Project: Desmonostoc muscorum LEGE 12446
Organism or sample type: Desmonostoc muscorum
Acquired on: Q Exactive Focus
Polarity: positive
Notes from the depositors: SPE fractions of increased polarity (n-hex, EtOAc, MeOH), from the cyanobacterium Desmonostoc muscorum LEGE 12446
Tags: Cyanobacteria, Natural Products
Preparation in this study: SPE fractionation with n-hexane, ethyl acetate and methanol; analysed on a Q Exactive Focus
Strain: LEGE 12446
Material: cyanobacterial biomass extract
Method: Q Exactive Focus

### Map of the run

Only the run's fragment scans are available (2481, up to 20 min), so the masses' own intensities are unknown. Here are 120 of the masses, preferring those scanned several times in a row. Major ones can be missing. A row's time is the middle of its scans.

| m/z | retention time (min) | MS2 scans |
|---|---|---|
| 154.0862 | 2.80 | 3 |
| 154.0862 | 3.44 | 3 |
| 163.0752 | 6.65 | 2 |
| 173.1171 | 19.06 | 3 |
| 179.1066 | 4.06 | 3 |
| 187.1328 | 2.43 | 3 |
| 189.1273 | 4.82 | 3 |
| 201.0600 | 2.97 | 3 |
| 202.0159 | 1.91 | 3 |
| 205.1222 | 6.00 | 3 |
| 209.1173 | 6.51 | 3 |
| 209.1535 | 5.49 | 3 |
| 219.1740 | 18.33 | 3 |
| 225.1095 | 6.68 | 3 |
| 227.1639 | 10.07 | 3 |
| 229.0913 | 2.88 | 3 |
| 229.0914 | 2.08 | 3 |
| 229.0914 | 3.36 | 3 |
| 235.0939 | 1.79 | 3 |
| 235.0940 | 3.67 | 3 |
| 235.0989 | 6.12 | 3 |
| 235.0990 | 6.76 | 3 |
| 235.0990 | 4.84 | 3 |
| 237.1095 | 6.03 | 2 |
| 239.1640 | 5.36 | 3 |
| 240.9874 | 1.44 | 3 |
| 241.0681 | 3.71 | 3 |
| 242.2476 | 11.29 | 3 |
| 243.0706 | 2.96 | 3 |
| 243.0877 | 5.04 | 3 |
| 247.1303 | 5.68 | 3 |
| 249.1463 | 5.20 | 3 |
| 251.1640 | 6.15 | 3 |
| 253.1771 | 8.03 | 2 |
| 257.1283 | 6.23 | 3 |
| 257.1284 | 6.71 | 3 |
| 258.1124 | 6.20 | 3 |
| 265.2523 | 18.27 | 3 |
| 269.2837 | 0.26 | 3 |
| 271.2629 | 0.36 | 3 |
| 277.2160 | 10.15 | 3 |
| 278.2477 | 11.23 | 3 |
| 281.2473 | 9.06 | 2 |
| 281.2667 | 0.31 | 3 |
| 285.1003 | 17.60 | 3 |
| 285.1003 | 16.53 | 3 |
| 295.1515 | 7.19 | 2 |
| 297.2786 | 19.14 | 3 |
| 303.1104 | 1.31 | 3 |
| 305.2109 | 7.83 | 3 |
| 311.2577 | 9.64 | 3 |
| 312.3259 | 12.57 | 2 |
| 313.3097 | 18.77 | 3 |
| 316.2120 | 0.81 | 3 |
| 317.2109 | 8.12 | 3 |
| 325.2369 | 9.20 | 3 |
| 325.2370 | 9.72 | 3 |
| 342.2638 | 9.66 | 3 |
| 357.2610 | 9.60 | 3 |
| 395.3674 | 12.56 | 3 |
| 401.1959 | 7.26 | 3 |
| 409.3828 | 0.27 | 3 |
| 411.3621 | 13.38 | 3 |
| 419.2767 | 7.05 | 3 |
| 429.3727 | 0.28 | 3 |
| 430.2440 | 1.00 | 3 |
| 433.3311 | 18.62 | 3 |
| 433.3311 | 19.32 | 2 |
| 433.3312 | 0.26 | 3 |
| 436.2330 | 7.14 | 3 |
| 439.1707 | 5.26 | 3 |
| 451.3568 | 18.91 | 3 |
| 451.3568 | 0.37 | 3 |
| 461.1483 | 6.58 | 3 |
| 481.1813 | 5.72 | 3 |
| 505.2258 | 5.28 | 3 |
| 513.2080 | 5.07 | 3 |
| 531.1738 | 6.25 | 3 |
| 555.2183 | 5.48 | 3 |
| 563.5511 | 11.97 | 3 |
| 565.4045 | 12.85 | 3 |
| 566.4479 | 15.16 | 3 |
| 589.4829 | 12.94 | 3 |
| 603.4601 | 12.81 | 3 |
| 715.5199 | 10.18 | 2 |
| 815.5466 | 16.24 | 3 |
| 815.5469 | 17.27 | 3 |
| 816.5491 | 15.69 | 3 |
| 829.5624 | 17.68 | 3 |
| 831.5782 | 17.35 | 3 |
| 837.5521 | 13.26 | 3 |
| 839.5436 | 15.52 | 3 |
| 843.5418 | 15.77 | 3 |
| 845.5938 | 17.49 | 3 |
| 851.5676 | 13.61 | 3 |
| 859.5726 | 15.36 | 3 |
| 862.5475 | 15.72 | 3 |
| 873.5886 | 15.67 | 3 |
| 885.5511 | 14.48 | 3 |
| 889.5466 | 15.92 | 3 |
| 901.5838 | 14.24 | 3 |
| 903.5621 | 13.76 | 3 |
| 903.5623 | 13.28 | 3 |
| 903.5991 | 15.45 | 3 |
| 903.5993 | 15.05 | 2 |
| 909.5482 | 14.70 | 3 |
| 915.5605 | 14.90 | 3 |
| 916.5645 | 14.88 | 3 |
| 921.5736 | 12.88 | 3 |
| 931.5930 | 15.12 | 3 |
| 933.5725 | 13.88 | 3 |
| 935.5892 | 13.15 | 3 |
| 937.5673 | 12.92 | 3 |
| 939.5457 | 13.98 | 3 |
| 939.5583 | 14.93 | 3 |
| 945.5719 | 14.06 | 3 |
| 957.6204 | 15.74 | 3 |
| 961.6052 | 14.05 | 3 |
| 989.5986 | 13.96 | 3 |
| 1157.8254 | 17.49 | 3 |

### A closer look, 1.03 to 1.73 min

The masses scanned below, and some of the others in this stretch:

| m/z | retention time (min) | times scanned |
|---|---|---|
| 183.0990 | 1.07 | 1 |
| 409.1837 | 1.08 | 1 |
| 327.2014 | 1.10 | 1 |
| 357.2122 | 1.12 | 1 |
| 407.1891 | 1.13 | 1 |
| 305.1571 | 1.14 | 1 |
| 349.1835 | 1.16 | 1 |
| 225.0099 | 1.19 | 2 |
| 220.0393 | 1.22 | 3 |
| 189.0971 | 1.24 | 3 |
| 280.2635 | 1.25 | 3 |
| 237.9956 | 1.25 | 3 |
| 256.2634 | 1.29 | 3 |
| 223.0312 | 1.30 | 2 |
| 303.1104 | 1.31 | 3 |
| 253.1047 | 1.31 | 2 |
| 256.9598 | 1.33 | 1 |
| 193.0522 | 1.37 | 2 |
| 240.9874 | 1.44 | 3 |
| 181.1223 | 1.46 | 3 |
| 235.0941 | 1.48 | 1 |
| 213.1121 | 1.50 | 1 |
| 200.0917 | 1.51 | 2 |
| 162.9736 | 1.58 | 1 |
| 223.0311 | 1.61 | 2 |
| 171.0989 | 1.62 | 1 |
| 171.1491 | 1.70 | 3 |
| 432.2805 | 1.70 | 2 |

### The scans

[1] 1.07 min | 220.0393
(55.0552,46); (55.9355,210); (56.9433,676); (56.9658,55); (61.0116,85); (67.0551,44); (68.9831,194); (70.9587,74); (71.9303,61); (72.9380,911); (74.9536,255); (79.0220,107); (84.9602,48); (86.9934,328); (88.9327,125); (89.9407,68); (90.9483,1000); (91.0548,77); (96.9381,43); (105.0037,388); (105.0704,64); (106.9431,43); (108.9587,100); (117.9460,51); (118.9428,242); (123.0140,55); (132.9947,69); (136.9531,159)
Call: Likely inorganic or metal-containing ion. (p = 0.80)

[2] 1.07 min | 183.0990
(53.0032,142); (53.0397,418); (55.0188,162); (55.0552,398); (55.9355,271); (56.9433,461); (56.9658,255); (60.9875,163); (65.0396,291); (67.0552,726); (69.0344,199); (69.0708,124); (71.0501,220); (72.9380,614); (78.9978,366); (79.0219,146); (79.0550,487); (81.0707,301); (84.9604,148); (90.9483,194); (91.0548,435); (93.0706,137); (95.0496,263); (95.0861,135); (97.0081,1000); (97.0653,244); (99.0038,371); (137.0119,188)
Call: Fragments with one fitting formula: 69.0708 C5H9+.

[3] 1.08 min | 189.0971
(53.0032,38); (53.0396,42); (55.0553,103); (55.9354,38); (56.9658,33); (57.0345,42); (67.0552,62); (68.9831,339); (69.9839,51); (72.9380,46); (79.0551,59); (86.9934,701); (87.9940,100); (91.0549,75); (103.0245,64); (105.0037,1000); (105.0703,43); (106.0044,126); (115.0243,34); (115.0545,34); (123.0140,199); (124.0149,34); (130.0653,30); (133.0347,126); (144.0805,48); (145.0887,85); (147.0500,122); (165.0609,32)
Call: Neutral losses: C4H8 to 133.0347.

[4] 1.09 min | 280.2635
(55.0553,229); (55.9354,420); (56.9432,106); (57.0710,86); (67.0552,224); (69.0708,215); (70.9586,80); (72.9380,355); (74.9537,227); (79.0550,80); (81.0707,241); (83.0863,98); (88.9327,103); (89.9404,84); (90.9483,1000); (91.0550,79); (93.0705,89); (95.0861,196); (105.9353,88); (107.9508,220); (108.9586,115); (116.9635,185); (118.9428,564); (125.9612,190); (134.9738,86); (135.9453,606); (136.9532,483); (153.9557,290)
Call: Fragments with one fitting formula: 95.0861 C7H11+, 93.0705 C7H9+, 83.0863 C6H11+, 81.0707 C6H9+, 79.0550 C6H7+, 69.0708 C5H9+.

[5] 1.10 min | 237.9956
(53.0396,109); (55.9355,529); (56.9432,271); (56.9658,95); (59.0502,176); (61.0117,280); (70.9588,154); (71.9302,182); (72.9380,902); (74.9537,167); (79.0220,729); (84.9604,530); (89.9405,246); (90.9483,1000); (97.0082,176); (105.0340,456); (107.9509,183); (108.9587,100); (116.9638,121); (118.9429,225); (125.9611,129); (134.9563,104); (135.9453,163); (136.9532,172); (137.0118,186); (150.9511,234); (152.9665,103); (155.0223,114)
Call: Likely inorganic or metal-containing ion. (p = 0.80)

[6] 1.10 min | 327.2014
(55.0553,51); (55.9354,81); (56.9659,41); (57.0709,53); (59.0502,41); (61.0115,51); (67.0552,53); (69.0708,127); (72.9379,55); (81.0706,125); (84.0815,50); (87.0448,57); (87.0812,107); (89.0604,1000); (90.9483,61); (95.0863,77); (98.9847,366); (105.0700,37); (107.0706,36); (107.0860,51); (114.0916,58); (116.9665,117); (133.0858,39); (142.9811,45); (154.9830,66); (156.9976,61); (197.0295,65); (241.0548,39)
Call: Best structure, with high confidence: heptaethylene glycol, OCCOCCOCCOCCOCCOCCOCCO (C14H30O8, [M+H]+). (p = 1.00). Class: Organooxygen compounds.
Ranked candidates for C14H30O8 [M+H]+: heptaethylene glycol, OCCOCCOCCOCCOCCOCCOCCO: 100% | something else: 0%
Peak assignments: 55.0553 C4H7+ | 57.0709 C4H9+ | 59.0502 C3H7O+ | 67.0552 C5H7+ | 69.0708 C5H9+ | 81.0706 C6H9+ | 87.0448 C4H7O2+ | 87.0812 C5H11O+ | 89.0604 C4H9O2+ from *CCOCCO | 95.0863 C7H11+ | 107.0860 C8H11+

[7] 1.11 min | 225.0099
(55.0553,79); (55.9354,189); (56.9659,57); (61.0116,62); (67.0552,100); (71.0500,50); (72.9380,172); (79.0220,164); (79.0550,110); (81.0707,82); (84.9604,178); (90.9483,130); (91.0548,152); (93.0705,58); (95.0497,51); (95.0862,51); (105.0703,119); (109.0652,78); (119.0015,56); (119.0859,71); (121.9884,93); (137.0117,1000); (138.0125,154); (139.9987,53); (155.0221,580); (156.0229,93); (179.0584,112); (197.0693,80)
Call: Ion formula probably C7H10KN2O2S+. (p = 0.87).
Peak assignments: 55.0553 C4H7+ | 61.0116 C2H5S+ | 67.0552 C5H7+ | 71.0500 C4H7O+ | 79.0220 C2H7OS+ | 79.0550 C6H7+ | 81.0707 C6H9+ | 91.0548 C7H7+ | 93.0705 C7H9+ | 95.0497 C6H7O+ | 109.0652 C7H9O+ | 119.0015 C4H4KN2+ | 137.0117 C4H6KN2O+ loss of C3H4OS | 155.0221 C4H8KN2O2+ loss of C3H2S

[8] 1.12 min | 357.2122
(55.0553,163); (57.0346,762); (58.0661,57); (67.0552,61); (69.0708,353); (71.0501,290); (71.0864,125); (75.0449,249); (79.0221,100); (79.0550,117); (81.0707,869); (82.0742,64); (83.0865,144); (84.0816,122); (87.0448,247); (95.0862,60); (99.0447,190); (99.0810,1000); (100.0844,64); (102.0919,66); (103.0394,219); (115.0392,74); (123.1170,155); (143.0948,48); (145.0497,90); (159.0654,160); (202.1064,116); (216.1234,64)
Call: Fragments with one fitting formula: 115.0392 C5H7O3+, 103.0394 C4H7O3+, 102.0919 C5H12NO+, 99.0810 C6H11O+, 99.0447 C5H7O2+, 95.0862 C7H11+, 87.0448 C4H7O2+, 84.0816 C5H10N+, 83.0865 C6H11+, 81.0707 C6H9+, 79.0550 C6H7+, 75.0449 C3H7O2+, 71.0864 C5H11+, 71.0501 C4H7O+, 69.0708 C5H9+.

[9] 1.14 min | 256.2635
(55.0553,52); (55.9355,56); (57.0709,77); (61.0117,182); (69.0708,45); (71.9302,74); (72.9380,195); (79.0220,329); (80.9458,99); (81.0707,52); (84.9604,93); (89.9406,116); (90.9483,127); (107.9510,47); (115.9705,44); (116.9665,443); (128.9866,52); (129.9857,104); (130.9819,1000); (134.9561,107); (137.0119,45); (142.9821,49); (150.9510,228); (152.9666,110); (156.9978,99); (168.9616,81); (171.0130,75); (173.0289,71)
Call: Ion formula probably C16H34NO+. This spectrum alone may not be enough to confirm it. Some main peaks are unassigned, so the spectrum may be mixed.

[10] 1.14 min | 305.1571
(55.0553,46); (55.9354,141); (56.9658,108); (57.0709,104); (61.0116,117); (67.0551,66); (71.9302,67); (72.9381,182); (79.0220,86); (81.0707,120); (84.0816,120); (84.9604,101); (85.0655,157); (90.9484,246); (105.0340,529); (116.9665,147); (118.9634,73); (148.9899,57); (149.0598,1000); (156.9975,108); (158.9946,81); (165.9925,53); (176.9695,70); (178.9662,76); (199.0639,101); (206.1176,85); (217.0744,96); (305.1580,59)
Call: Fragments with one fitting formula: 85.0655 C5H9O+, 84.0816 C5H10N+, 81.0707 C6H9+, 67.0551 C5H7+.

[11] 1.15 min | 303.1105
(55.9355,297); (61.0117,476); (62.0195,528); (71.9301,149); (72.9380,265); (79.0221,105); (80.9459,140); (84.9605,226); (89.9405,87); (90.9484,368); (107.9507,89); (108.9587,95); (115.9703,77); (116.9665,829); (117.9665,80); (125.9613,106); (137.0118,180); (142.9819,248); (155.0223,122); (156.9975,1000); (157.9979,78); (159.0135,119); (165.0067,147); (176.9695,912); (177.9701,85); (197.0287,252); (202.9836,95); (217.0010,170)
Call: Unknown.

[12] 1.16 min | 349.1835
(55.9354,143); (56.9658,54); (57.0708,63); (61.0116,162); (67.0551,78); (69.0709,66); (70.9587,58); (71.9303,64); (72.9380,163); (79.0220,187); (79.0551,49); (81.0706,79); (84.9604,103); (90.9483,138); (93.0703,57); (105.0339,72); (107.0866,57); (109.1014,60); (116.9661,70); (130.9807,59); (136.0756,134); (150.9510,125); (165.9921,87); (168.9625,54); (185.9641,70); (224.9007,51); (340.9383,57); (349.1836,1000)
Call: Elutes with scan 6, and the two masses fit one molecule, C14H30O8, as [M+H]+ there and [M+Na]+ here. So this ion is probably C14H30NaO8+.

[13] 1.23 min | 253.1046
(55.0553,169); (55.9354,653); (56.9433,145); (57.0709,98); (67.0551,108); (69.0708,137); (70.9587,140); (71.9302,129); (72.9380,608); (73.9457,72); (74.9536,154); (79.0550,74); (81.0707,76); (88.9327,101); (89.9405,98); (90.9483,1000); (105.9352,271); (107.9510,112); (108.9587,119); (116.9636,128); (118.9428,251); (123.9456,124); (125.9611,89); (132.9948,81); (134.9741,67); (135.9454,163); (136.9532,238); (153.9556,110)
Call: Ion formula probably C11H18NaO5+. This spectrum alone may not be enough to confirm it. Some main peaks are unassigned, so the spectrum may be mixed.

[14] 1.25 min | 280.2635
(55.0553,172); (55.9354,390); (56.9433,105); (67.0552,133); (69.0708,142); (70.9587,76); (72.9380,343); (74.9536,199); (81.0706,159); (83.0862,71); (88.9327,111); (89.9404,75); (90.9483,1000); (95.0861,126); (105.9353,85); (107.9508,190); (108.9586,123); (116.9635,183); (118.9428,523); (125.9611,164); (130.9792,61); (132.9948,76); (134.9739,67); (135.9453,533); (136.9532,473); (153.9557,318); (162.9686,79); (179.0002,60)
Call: Fragments with one fitting formula: 95.0861 C7H11+, 83.0862 C6H11+, 81.0706 C6H9+, 69.0708 C5H9+, 67.0552 C5H7+.

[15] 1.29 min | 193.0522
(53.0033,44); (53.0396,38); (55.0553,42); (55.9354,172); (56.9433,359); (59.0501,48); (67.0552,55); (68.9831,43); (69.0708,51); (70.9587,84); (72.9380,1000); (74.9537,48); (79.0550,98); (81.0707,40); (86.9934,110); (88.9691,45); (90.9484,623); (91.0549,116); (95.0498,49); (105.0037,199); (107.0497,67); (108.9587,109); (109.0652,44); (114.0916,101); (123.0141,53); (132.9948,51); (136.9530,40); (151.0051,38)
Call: Probably not a sample metabolite as such: iron adduct ion, FeC6H17O3+. (p = 0.95)

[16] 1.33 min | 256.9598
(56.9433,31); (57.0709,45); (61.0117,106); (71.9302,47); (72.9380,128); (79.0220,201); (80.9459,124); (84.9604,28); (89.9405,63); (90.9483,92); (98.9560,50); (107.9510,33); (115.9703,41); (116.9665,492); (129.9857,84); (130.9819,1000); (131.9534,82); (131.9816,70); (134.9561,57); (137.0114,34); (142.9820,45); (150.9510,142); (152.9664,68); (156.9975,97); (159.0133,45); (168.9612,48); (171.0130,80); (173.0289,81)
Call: Likely inorganic or metal-containing ion. (p = 0.80)

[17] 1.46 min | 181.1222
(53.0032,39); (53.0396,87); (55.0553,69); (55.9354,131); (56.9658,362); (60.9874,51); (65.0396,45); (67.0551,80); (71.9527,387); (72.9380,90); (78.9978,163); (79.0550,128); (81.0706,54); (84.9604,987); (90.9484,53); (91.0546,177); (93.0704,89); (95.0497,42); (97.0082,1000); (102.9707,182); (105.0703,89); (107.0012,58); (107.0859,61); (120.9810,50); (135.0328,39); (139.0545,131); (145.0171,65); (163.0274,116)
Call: Ion formula probably C11H17O2+. This spectrum alone may not be enough to confirm it. Some main peaks are unassigned, so the spectrum may be mixed.

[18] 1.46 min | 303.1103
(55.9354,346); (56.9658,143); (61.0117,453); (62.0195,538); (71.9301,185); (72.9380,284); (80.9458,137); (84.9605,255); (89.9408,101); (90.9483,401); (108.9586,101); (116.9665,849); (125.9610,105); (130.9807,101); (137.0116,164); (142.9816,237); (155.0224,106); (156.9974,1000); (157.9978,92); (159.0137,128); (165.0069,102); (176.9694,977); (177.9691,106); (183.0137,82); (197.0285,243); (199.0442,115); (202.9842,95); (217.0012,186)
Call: Unknown.

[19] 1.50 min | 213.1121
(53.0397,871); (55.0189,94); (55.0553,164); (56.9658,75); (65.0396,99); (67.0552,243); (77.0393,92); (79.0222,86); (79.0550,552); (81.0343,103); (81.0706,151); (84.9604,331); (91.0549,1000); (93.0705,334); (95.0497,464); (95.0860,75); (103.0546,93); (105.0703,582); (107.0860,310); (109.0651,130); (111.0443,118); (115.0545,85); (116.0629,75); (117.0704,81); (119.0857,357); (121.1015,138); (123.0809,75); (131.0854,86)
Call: Likely formula C11H16O4 ([M+H]+, ion C11H17O4+). (p = 0.98).
Peak assignments: 53.0397 C4H5+ | 55.0189 C3H3O+ | 55.0553 C4H7+ | 65.0396 C5H5+ | 67.0552 C5H7+ | 77.0393 C6H5+ | 79.0550 C6H7+ | 81.0343 C5H5O+ | 81.0706 C6H9+ | 91.0549 C7H7+ | 93.0705 C7H9+ | 95.0497 C6H7O+ | 95.0860 C7H11+ | 103.0546 C8H7+ | 105.0703 C8H9+ | 107.0860 C8H11+ | 109.0651 C7H9O+ | 111.0443 C6H7O2+ | 115.0545 C9H7+ | 117.0704 C9H9+ | 119.0857 C9H11+ loss of C2H6O4 | 121.1015 C9H13+ loss of C2H4O4 | 123.0809 C8H11O+ loss of C3H6O3 | 131.0854 C10H11+

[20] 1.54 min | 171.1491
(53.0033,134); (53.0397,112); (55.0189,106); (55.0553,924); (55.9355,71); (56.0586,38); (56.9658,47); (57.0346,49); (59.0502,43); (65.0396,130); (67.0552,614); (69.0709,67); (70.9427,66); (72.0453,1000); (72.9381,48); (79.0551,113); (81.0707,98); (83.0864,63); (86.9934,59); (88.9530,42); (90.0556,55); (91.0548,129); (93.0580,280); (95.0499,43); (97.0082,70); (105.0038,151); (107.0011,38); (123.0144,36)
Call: Likely formula C9H18N2O ([M+H]+, ion C9H19N2O+). (p = 0.84).
Peak assignments: 53.0033 C3HO+ | 53.0397 C4H5+ | 55.0189 C3H3O+ | 55.0553 C4H7+ | 57.0346 C3H5O+ | 59.0502 C3H7O+ | 65.0396 C5H5+ | 67.0552 C5H7+ | 69.0709 C5H9+ | 72.0453 C3H6NO+ loss of C6H13N | 79.0551 C6H7+ | 81.0707 C6H9+ loss of C3H10N2O | 83.0864 C6H11+ loss of C3H8N2O | 91.0548 C7H7+ | 93.0580 C6H7N+•

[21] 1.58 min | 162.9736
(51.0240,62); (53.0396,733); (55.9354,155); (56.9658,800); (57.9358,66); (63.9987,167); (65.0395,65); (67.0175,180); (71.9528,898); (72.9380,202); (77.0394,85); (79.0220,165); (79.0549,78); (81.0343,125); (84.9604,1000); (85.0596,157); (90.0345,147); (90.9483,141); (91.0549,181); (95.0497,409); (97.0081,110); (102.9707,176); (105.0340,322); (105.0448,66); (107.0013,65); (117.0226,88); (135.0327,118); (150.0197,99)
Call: Unassigned.

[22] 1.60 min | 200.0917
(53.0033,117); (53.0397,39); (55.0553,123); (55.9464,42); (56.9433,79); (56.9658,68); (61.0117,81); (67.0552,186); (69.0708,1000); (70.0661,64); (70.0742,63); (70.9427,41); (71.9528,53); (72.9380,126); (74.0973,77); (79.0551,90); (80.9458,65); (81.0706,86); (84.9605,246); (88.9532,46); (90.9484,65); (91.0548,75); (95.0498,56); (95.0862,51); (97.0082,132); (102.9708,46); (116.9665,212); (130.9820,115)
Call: Ion formula C9H14NO4+; adduct and structure open. (p = 0.96).
Peak assignments: 53.0033 C3HO+ | 55.0553 C4H7+ | 67.0552 C5H7+ | 69.0708 C5H9+ | 70.0661 C4H8N+ | 79.0551 C6H7+ | 81.0706 C6H9+ | 91.0548 C7H7+ | 95.0498 C6H7O+ | 95.0862 C7H11+

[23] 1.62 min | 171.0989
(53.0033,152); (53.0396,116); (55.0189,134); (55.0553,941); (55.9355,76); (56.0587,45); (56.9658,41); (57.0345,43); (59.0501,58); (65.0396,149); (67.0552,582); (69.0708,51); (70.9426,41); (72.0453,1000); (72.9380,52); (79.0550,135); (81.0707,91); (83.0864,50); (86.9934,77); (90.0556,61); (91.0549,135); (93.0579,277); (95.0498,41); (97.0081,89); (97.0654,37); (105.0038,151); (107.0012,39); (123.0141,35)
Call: Unknown.

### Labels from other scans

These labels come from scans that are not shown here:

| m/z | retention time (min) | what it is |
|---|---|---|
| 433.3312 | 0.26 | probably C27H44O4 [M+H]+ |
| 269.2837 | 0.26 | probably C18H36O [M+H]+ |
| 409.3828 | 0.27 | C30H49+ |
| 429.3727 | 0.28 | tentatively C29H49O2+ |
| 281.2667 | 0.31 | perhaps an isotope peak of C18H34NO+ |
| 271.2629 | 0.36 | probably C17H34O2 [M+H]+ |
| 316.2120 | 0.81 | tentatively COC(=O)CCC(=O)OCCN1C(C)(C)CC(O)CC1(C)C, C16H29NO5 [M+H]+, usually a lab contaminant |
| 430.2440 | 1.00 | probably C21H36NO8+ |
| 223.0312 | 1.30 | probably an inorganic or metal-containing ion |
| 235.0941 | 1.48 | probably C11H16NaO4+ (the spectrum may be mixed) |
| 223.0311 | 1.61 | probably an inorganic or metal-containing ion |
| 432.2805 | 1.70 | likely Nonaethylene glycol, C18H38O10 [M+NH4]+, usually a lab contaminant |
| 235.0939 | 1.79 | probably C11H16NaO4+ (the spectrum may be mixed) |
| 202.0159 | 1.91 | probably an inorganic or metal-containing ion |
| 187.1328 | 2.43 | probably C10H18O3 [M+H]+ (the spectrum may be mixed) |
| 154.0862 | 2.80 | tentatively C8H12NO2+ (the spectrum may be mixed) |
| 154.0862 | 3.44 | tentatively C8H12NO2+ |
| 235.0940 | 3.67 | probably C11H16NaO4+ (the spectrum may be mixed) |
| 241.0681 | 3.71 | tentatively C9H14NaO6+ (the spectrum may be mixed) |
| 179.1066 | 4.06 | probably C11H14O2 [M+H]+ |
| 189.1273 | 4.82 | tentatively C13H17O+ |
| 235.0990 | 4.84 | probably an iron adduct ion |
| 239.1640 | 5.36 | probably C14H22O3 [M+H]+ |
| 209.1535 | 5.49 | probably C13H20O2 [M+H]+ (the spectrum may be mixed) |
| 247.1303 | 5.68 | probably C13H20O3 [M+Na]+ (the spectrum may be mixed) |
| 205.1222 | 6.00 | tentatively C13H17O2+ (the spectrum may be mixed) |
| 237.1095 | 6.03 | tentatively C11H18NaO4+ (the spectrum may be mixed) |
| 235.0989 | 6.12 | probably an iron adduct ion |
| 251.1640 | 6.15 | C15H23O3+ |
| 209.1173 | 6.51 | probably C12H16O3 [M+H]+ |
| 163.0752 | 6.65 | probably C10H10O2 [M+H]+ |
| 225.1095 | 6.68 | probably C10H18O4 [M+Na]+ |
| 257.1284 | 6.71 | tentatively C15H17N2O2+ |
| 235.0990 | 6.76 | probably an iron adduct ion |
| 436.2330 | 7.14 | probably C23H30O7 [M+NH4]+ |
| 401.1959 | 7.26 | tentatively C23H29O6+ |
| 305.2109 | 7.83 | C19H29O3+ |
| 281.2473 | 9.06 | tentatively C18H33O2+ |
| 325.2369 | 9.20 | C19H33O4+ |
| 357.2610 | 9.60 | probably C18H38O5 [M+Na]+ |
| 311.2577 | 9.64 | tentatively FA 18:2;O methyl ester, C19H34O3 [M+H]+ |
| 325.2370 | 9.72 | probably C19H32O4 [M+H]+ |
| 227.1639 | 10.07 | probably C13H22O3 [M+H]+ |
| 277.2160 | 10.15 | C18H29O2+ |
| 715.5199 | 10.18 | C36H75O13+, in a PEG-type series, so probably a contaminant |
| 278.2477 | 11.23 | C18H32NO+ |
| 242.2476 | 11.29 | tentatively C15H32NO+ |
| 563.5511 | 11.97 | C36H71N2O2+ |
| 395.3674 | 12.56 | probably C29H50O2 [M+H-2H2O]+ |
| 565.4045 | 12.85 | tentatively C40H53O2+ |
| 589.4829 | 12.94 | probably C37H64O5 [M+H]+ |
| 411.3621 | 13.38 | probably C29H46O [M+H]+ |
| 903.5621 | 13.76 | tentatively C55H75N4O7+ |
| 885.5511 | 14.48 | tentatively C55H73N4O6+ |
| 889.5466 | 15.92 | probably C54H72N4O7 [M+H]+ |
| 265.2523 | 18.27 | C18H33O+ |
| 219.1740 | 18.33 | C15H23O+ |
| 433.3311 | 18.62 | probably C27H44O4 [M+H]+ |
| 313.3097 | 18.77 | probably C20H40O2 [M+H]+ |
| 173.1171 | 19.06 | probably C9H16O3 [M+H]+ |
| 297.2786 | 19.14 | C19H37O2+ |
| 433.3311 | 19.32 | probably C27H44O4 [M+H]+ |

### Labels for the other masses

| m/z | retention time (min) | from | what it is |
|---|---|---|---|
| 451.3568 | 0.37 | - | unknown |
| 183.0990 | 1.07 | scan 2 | unknown |
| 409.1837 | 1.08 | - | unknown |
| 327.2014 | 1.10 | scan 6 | heptaethylene glycol, C14H30O8 [M+H]+, usually a lab contaminant |
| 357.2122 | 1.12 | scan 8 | unknown |
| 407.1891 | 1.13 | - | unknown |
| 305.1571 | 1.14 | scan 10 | unknown |
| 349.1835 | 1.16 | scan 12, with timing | probably [M+Na]+ of the molecule that gives 327.2014 (heptaethylene glycol), usually a lab contaminant |
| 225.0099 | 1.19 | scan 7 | tentatively C7H10KN2O2S+ |
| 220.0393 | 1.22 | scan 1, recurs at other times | probably an inorganic or metal-containing ion (perhaps background, or a peak's tail) |
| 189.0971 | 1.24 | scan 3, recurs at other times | unknown (perhaps background, or a peak's tail) |
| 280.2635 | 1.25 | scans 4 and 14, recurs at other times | unknown (perhaps background, or a peak's tail) |
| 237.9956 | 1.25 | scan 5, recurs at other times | probably an inorganic or metal-containing ion (perhaps background, or a peak's tail) |
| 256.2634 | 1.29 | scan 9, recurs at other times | tentatively C16H34NO+ (the spectrum may be mixed) (perhaps background, or a peak's tail) |
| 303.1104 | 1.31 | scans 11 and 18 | unknown |
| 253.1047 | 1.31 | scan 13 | tentatively C11H18NaO5+ (the spectrum may be mixed) |
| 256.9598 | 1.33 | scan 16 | probably an inorganic or metal-containing ion |
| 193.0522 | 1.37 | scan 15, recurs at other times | probably an iron adduct ion (perhaps background, or a peak's tail) |
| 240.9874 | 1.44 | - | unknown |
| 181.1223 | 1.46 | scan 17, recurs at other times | tentatively C11H17O2+ (the spectrum may be mixed) (perhaps background, or a peak's tail) |
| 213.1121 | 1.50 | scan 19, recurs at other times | probably C11H16O4 [M+H]+ (perhaps background, or a peak's tail) |
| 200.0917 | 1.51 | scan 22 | C9H14NO4+ |
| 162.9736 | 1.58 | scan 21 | unknown |
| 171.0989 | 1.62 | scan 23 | unknown |
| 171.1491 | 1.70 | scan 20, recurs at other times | probably C9H18N2O [M+H]+ (perhaps background, or a peak's tail) |
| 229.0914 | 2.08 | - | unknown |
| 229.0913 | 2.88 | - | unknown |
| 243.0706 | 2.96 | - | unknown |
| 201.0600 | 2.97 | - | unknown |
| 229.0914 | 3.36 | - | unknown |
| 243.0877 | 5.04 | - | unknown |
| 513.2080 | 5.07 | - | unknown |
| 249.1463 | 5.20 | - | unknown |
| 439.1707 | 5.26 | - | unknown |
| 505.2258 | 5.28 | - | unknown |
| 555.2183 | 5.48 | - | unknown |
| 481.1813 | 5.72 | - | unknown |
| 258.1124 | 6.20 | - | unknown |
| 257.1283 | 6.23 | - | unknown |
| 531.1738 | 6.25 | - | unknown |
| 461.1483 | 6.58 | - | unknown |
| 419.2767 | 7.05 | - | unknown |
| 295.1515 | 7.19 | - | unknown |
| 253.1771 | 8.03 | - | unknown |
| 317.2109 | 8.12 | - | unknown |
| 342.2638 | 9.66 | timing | probably [M+NH4]+ of the molecule that gives 325.2370 (C19H32O4) |
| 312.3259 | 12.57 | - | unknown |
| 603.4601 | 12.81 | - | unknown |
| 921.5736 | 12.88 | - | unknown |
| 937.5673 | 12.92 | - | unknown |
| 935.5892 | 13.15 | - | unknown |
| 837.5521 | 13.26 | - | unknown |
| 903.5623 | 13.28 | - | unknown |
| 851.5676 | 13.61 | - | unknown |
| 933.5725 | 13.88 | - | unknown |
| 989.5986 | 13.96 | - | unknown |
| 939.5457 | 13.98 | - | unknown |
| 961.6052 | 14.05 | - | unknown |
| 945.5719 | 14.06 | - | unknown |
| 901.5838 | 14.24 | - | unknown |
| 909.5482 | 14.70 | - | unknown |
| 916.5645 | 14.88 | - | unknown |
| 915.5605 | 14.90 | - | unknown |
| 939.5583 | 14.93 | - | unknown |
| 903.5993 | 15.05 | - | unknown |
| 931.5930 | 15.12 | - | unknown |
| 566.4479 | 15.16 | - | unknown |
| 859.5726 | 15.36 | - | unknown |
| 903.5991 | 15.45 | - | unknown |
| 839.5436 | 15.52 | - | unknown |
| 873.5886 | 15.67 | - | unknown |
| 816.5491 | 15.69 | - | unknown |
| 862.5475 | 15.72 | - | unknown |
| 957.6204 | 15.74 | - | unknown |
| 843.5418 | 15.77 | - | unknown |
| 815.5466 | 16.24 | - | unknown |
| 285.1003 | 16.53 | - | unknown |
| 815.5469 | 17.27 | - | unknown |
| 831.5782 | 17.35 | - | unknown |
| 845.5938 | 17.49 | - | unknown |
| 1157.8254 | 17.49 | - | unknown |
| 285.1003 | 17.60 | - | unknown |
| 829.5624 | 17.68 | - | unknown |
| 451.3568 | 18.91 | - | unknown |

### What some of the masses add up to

- At 1.10 min, 2 masses probably come from one molecule, heptaethylene glycol (C14H30O8), usually a lab contaminant: 327.2014 [M+H]+ and 349.1835 [M+Na]+.
- At 9.72 min, 2 masses probably come from one molecule, C19H32O4: 325.2370 [M+H]+ and 342.2638 [M+NH4]+.